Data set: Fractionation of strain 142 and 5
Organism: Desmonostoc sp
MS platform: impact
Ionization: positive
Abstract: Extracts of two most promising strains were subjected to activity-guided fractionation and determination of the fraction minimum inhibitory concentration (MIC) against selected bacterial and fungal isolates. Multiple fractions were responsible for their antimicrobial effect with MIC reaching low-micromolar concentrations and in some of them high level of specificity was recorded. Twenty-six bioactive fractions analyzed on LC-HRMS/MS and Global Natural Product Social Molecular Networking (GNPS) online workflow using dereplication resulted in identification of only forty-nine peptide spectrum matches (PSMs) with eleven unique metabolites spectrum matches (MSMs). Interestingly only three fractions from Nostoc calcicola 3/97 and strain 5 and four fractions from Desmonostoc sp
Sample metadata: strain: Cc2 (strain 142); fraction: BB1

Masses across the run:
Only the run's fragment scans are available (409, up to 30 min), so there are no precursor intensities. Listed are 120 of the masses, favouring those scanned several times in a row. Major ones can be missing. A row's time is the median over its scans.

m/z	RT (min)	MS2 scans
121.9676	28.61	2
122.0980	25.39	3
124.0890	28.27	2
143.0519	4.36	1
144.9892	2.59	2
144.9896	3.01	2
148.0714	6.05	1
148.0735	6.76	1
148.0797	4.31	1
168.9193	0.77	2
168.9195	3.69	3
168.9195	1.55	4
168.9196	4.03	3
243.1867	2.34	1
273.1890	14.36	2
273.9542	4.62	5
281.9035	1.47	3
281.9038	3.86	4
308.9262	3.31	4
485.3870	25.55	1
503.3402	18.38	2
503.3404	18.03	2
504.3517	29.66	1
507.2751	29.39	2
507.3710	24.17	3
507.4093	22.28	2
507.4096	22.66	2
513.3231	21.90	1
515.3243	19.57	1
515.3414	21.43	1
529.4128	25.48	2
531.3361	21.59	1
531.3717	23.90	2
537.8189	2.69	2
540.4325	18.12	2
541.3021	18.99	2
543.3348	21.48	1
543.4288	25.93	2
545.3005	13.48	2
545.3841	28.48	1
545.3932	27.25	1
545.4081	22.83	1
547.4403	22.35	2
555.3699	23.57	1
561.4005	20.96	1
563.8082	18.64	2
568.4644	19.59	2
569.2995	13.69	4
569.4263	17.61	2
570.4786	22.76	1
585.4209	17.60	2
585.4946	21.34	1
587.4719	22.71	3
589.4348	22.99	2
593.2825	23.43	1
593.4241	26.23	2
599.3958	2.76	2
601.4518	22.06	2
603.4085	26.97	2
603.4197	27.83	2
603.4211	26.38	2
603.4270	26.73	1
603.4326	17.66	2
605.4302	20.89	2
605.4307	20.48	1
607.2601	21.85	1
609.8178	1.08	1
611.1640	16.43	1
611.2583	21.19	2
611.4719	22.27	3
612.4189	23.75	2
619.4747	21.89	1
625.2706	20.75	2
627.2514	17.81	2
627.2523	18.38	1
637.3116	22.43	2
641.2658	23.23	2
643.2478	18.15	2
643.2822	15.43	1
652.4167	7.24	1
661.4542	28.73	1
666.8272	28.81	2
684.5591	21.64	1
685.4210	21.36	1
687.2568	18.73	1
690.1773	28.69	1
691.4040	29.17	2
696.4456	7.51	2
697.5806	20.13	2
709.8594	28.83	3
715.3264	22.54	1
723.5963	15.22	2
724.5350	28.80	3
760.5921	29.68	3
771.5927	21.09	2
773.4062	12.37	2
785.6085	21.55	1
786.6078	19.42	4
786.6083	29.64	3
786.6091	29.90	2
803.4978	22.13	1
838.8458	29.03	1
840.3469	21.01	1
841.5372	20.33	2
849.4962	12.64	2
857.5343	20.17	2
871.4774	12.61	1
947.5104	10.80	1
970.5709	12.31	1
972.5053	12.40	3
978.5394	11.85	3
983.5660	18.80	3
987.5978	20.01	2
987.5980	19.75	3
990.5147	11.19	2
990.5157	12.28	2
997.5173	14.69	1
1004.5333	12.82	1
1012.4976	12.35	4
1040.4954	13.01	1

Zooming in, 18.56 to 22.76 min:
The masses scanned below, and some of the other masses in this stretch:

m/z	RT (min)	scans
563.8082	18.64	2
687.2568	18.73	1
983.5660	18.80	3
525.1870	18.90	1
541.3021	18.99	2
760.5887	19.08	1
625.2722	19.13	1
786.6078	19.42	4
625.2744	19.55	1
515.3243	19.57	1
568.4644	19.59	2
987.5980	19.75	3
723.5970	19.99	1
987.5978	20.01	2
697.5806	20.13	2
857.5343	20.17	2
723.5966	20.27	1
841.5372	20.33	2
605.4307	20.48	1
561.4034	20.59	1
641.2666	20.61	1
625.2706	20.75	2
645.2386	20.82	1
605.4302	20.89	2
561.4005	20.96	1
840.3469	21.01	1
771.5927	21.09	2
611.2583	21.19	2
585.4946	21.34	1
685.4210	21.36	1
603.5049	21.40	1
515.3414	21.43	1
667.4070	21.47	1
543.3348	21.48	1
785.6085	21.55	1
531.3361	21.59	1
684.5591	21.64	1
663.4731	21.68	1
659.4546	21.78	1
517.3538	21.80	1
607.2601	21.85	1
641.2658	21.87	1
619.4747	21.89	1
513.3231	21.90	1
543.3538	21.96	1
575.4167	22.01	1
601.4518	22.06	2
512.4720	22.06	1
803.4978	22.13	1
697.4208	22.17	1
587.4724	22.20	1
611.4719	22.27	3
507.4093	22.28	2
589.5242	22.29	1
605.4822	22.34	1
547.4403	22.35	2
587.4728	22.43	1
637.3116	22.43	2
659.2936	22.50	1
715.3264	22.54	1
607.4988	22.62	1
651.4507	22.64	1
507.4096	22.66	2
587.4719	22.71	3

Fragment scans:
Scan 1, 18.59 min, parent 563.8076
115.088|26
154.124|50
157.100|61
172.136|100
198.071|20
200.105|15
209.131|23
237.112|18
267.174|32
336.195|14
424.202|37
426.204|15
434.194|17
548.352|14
Small ions: 172.136 C9H18NO2+, 115.088 C5H11N2O+. Formula: undetermined. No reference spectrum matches.

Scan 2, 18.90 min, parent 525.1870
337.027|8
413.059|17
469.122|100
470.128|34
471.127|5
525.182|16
Neutral losses: C4H8 to 469.122. Candidate ion formulas, none certain: C32H26N2NaO4+, score 0.15. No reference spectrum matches.

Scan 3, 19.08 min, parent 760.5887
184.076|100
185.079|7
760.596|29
C42H83NO8P+; most likely C42H82NO8P as [M+H]+. No structure assigned.

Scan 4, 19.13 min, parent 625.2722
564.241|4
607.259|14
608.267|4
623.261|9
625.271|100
Best ion formula, uncertain: C35H37N4O7+.
Candidates for C35H36N4O7 [M+H]+, with the chance of each: CC12Oc3c(c(O)c4c(=O)cc(CO)oc4c3C(CCO)c3ccnc(N)c3C3CCC4=C3C1Cc1cnc(N)cc1C4)CC2O (in silico): 0.10; other: 0.90
Fragment ions: m/z 607.259 C35H35N4O6+ (loss of H2O); m/z 625.271 precursor

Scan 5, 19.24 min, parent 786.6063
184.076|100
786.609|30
The ion is C44H85NO8P+. Class: Glycerophospholipids.

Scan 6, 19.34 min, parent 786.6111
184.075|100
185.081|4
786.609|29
Best ion formula, uncertain: C44H85NO8P+.

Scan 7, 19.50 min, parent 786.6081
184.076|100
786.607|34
The ion is C44H85NO8P+.

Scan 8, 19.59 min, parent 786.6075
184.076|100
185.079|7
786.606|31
The ion is C44H85NO8P+. Class: Glycerophospholipids.

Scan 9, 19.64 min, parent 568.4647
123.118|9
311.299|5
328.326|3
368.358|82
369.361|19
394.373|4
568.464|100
C33H62NO6+; most likely C33H61NO6 as [M+H]+. No structure assigned.
Candidates for C33H61NO6 [M+H]+, with the chance of each: CCCCCCCCCCCCCCCCCC(=O)OCCN1C(C)(C)CC(OC(=O)CCC(=O)O)CC1(C)C (in silico): 0.21; other: 0.79
Fragment ions: m/z 123.118 C9H15+; m/z 311.299 C20H39O2+; m/z 328.326 C20H42NO2+; m/z 368.358 C23H46NO2+; m/z 394.373 C25H48NO2+ (loss of C8H14O4); m/z 568.464 precursor

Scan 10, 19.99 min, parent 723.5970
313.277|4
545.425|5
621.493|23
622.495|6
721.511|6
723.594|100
Candidate ion formulas, none certain: C47H79O5+, score 0.14. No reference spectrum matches.

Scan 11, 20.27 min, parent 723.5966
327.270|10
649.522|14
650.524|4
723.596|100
Best ion formula, uncertain: C45H80NaO5+.
Fragment ions: m/z 649.522 C41H70NaO4+ (loss of C4H10O); m/z 723.596 precursor

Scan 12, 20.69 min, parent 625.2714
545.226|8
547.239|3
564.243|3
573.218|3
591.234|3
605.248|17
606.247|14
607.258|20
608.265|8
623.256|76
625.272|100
Neutral losses: H2O to 607.258. Candidate ion formulas, none certain: C34H41O11+, score 0.74; C22H45N2O18+, score 0.09. Top candidate: [M+H]+ of C34H40O11. Under C34H41O11+: fragments: 607.258 C34H39O10+, 591.234 C33H35O10+, 573.218 C33H33O9+, 547.239 C32H35O8+, 545.226 C32H33O8+. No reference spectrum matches.

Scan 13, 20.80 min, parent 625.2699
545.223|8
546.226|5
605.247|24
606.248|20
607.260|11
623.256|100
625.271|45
Neutral losses: H2O to 607.260. Candidate ion formulas, none certain: C34H41O11+, score 0.85; C22H45N2O18+, score 0.08. Top candidate: [M+H]+ of C34H40O11. Under C34H41O11+: fragment formulas: 607.260 C34H39O10+, 545.223 C32H33O8+. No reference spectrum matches.

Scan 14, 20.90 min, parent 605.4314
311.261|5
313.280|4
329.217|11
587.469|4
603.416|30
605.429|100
Best ion formula, uncertain: C30H62NaO10+. A better scan would help confirm this.

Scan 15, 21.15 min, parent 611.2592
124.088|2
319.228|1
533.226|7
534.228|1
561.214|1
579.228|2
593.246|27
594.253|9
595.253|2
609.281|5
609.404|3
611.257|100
Neutral losses: H2O to 593.246. Candidate ion formulas, none certain: C39H35N2O5+, score 0.62; C33H39O11+, score 0.11. Under C39H35N2O5+: assigned product ions: 593.246 C39H33N2O4+, 533.226 C37H29N2O2+. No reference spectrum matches.

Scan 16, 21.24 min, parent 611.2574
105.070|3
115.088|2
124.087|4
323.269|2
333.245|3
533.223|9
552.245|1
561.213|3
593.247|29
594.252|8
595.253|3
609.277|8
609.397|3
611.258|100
Neutral losses: H2O to 593.247. Small ions: 115.088 C5H11N2O+. Formula: undetermined. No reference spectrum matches.

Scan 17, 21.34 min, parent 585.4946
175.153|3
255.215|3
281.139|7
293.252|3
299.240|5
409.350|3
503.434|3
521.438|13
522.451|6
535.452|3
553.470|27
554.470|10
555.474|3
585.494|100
Neutral losses: CH4O to 553.470. Formula: undetermined. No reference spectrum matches.

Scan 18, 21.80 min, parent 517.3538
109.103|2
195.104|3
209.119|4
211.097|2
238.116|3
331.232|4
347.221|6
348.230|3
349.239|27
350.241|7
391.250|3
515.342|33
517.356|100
Small ions: 109.103 C8H13+. Formula: undetermined. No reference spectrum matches.

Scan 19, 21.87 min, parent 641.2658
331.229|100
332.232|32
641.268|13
Candidate ion formulas, none certain: C35H37N4O8+, score 0.11. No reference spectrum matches.

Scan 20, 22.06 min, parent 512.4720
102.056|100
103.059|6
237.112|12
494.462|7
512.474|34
The ion is C31H62NO4+. Class: Carboxylic acids and derivatives.
Fragment ions: m/z 102.056 C4H8NO2+; m/z 494.462 C31H60NO3+ (loss of H2O); m/z 512.474 precursor

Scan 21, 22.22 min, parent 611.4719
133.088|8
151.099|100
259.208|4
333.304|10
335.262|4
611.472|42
Best ion formula, uncertain: C39H63O5+.
Fragment ions: m/z 151.099 C6H15O4+; m/z 259.208 C18H27O+; m/z 333.304 C19H41O4+; m/z 335.262 C21H35O3+; m/z 611.472 precursor

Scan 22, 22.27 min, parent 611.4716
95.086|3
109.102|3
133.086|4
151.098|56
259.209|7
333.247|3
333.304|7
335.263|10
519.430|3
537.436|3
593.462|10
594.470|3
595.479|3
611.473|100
Best ion formula, uncertain: C39H63O5+.
Fragment ions: m/z 95.086 C7H11+; m/z 109.102 C8H13+; m/z 151.098 C6H15O4+; m/z 259.209 C18H27O+; m/z 333.247 C21H33O3+; m/z 333.304 C19H41O4+; m/z 335.263 C21H35O3+; m/z 537.436 C36H57O3+ (loss of C3H6O2); m/z 593.462 C39H61O4+ (loss of H2O); m/z 611.473 precursor

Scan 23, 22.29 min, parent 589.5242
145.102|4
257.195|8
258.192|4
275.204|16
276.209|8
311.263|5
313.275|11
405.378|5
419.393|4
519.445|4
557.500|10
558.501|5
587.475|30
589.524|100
Neutral losses: CH4O to 557.500. Formula: undetermined. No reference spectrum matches.

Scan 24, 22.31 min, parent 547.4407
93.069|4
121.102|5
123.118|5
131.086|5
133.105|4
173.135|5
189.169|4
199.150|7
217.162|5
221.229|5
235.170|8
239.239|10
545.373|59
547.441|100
Small ions: 123.118 C9H15+, 121.102 C9H13+. Formula: undetermined. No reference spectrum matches.

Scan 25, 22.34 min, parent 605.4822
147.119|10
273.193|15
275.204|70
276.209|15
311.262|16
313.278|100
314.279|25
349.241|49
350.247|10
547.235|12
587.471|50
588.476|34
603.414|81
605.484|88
Best ion formula, uncertain: C37H65O6+.
Fragment ions: m/z 147.119 C11H15+; m/z 275.204 C18H27O2+; m/z 311.262 C19H35O3+; m/z 313.278 C19H37O3+; m/z 349.241 C21H33O4+; m/z 587.471 C37H63O5+ (loss of H2O); m/z 605.484 precursor

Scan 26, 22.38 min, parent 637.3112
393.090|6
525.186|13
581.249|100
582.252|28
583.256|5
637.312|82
Neutral losses: C4H8 to 581.249. Candidate ion formulas, none certain: C27H50NaO15+, score 0.15. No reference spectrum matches.

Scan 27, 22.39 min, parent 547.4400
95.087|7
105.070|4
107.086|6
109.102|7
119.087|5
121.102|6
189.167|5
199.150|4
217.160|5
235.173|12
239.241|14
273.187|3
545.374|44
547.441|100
Small ions: 119.087 C9H11+, 95.087 C7H11+. Formula: undetermined. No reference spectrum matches.

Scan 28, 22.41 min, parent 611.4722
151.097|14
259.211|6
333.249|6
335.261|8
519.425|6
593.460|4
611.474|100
Best ion formula, uncertain: C39H63O5+.
Fragment ions: m/z 151.097 C6H15O4+; m/z 333.249 C21H33O3+; m/z 335.261 C21H35O3+; m/z 519.425 C36H55O2+ (loss of C3H8O3); m/z 593.460 C39H61O4+ (loss of H2O); m/z 611.474 precursor

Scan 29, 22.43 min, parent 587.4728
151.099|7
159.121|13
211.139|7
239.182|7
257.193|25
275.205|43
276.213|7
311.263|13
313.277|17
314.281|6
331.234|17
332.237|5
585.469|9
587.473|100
Best ion formula, uncertain: C37H63O5+.
Fragment ions: m/z 151.099 C6H15O4+; m/z 239.182 C18H23+; m/z 257.193 C18H25O+; m/z 275.205 C18H27O2+; m/z 311.263 C19H35O3+; m/z 313.277 C19H37O3+

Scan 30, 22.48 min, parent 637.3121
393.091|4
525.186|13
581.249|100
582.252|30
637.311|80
Neutral losses: C4H8 to 581.249. Candidate ion formulas, none certain: C29H49O15+, score 0.44. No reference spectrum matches.

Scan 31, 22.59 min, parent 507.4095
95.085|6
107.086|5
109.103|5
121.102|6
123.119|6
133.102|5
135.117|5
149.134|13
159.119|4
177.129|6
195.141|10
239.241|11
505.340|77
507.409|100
Small ions: 159.119 C12H15+, 149.134 C11H17+, 123.119 C9H15+, 109.103 C8H13+. Formula: undetermined. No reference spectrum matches.

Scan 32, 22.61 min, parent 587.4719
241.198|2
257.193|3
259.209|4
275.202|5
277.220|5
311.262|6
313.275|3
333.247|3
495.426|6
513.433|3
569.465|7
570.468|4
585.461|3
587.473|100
Best ion formula, uncertain: C37H63O5+.
Fragment ions: m/z 241.198 C18H25+; m/z 257.193 C18H25O+; m/z 259.209 C18H27O+; m/z 275.202 C18H27O2+; m/z 277.220 C18H29O2+; m/z 311.262 C19H35O3+; m/z 313.275 C19H37O3+; m/z 333.247 C21H33O3+; m/z 495.426 C34H55O2+ (loss of C3H8O3); m/z 513.433 C34H57O3+ (loss of C3H6O2); m/z 569.465 C37H61O4+ (loss of H2O); m/z 587.473 precursor

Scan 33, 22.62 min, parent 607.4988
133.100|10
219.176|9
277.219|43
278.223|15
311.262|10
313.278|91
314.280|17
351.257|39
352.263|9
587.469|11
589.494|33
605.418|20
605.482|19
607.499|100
Best ion formula, uncertain: C37H67O6+.
Fragment ions: m/z 219.176 C15H23O+; m/z 277.219 C18H29O2+; m/z 311.262 C19H35O3+; m/z 313.278 C19H37O3+; m/z 351.257 C21H35O4+; m/z 589.494 C37H65O5+ (loss of H2O); m/z 607.499 precursor

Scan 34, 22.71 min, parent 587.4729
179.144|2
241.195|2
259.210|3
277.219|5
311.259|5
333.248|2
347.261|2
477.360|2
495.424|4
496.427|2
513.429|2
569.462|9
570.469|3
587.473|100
Best ion formula, uncertain: C37H63O5+.
Fragment ions: m/z 179.144 C12H19O+; m/z 241.195 C18H25+; m/z 259.210 C18H27O+; m/z 277.219 C18H29O2+; m/z 311.259 C19H35O3+; m/z 333.248 C21H33O3+; m/z 347.261 C22H35O3+; m/z 477.360 C29H49O5+ (loss of C8H14); m/z 495.424 C34H55O2+ (loss of C3H8O3); m/z 569.462 C37H61O4+ (loss of H2O); m/z 587.473 precursor

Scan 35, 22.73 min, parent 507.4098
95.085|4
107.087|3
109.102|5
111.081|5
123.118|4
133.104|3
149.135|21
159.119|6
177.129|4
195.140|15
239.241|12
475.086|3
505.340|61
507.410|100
Small ions: 159.119 C12H15+, 149.135 C11H17+, 123.118 C9H15+, 107.087 C8H11+. Formula: undetermined. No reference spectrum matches.

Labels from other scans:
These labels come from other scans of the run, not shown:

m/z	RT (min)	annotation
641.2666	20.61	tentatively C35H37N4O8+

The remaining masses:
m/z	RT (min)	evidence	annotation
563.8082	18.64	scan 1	unlabelled
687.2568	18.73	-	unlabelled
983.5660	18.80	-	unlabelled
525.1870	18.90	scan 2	unlabelled
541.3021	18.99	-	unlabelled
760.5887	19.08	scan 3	probably C42H82NO8P [M+H]+
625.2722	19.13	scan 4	tentatively C35H37N4O7+
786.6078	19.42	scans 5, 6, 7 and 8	C44H85NO8P+
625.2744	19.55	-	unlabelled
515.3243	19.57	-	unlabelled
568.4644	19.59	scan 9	probably C33H61NO6 [M+H]+
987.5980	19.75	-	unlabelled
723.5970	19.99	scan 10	unlabelled
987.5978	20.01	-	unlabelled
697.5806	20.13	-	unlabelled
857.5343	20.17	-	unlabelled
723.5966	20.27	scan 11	tentatively C45H80NaO5+
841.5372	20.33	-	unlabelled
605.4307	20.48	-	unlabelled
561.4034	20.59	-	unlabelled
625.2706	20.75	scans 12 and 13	unlabelled
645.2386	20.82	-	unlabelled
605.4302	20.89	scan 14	tentatively C30H62NaO10+
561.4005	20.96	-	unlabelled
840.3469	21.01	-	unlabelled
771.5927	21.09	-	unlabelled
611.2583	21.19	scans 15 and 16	unlabelled
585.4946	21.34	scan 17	unlabelled
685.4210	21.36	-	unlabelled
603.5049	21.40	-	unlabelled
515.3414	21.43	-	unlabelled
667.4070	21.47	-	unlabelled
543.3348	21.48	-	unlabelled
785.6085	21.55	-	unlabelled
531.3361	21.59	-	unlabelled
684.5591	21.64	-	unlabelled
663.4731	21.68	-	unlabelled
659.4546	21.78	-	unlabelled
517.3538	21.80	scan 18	unlabelled
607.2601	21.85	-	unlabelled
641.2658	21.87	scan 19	unlabelled
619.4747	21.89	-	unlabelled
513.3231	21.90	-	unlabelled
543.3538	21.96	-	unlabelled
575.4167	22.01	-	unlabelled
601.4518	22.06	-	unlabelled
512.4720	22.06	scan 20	C31H62NO4+
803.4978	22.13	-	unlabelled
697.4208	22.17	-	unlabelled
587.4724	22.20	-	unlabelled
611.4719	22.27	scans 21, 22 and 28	tentatively C39H63O5+
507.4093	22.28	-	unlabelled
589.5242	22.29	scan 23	unlabelled
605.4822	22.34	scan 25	tentatively C37H65O6+
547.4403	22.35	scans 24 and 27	unlabelled
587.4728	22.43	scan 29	tentatively C37H63O5+
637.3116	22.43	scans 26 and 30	unlabelled
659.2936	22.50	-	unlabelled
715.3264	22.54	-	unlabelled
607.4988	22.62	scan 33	tentatively C37H67O6+
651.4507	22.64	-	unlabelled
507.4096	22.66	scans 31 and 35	unlabelled
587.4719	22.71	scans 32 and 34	tentatively C37H63O5+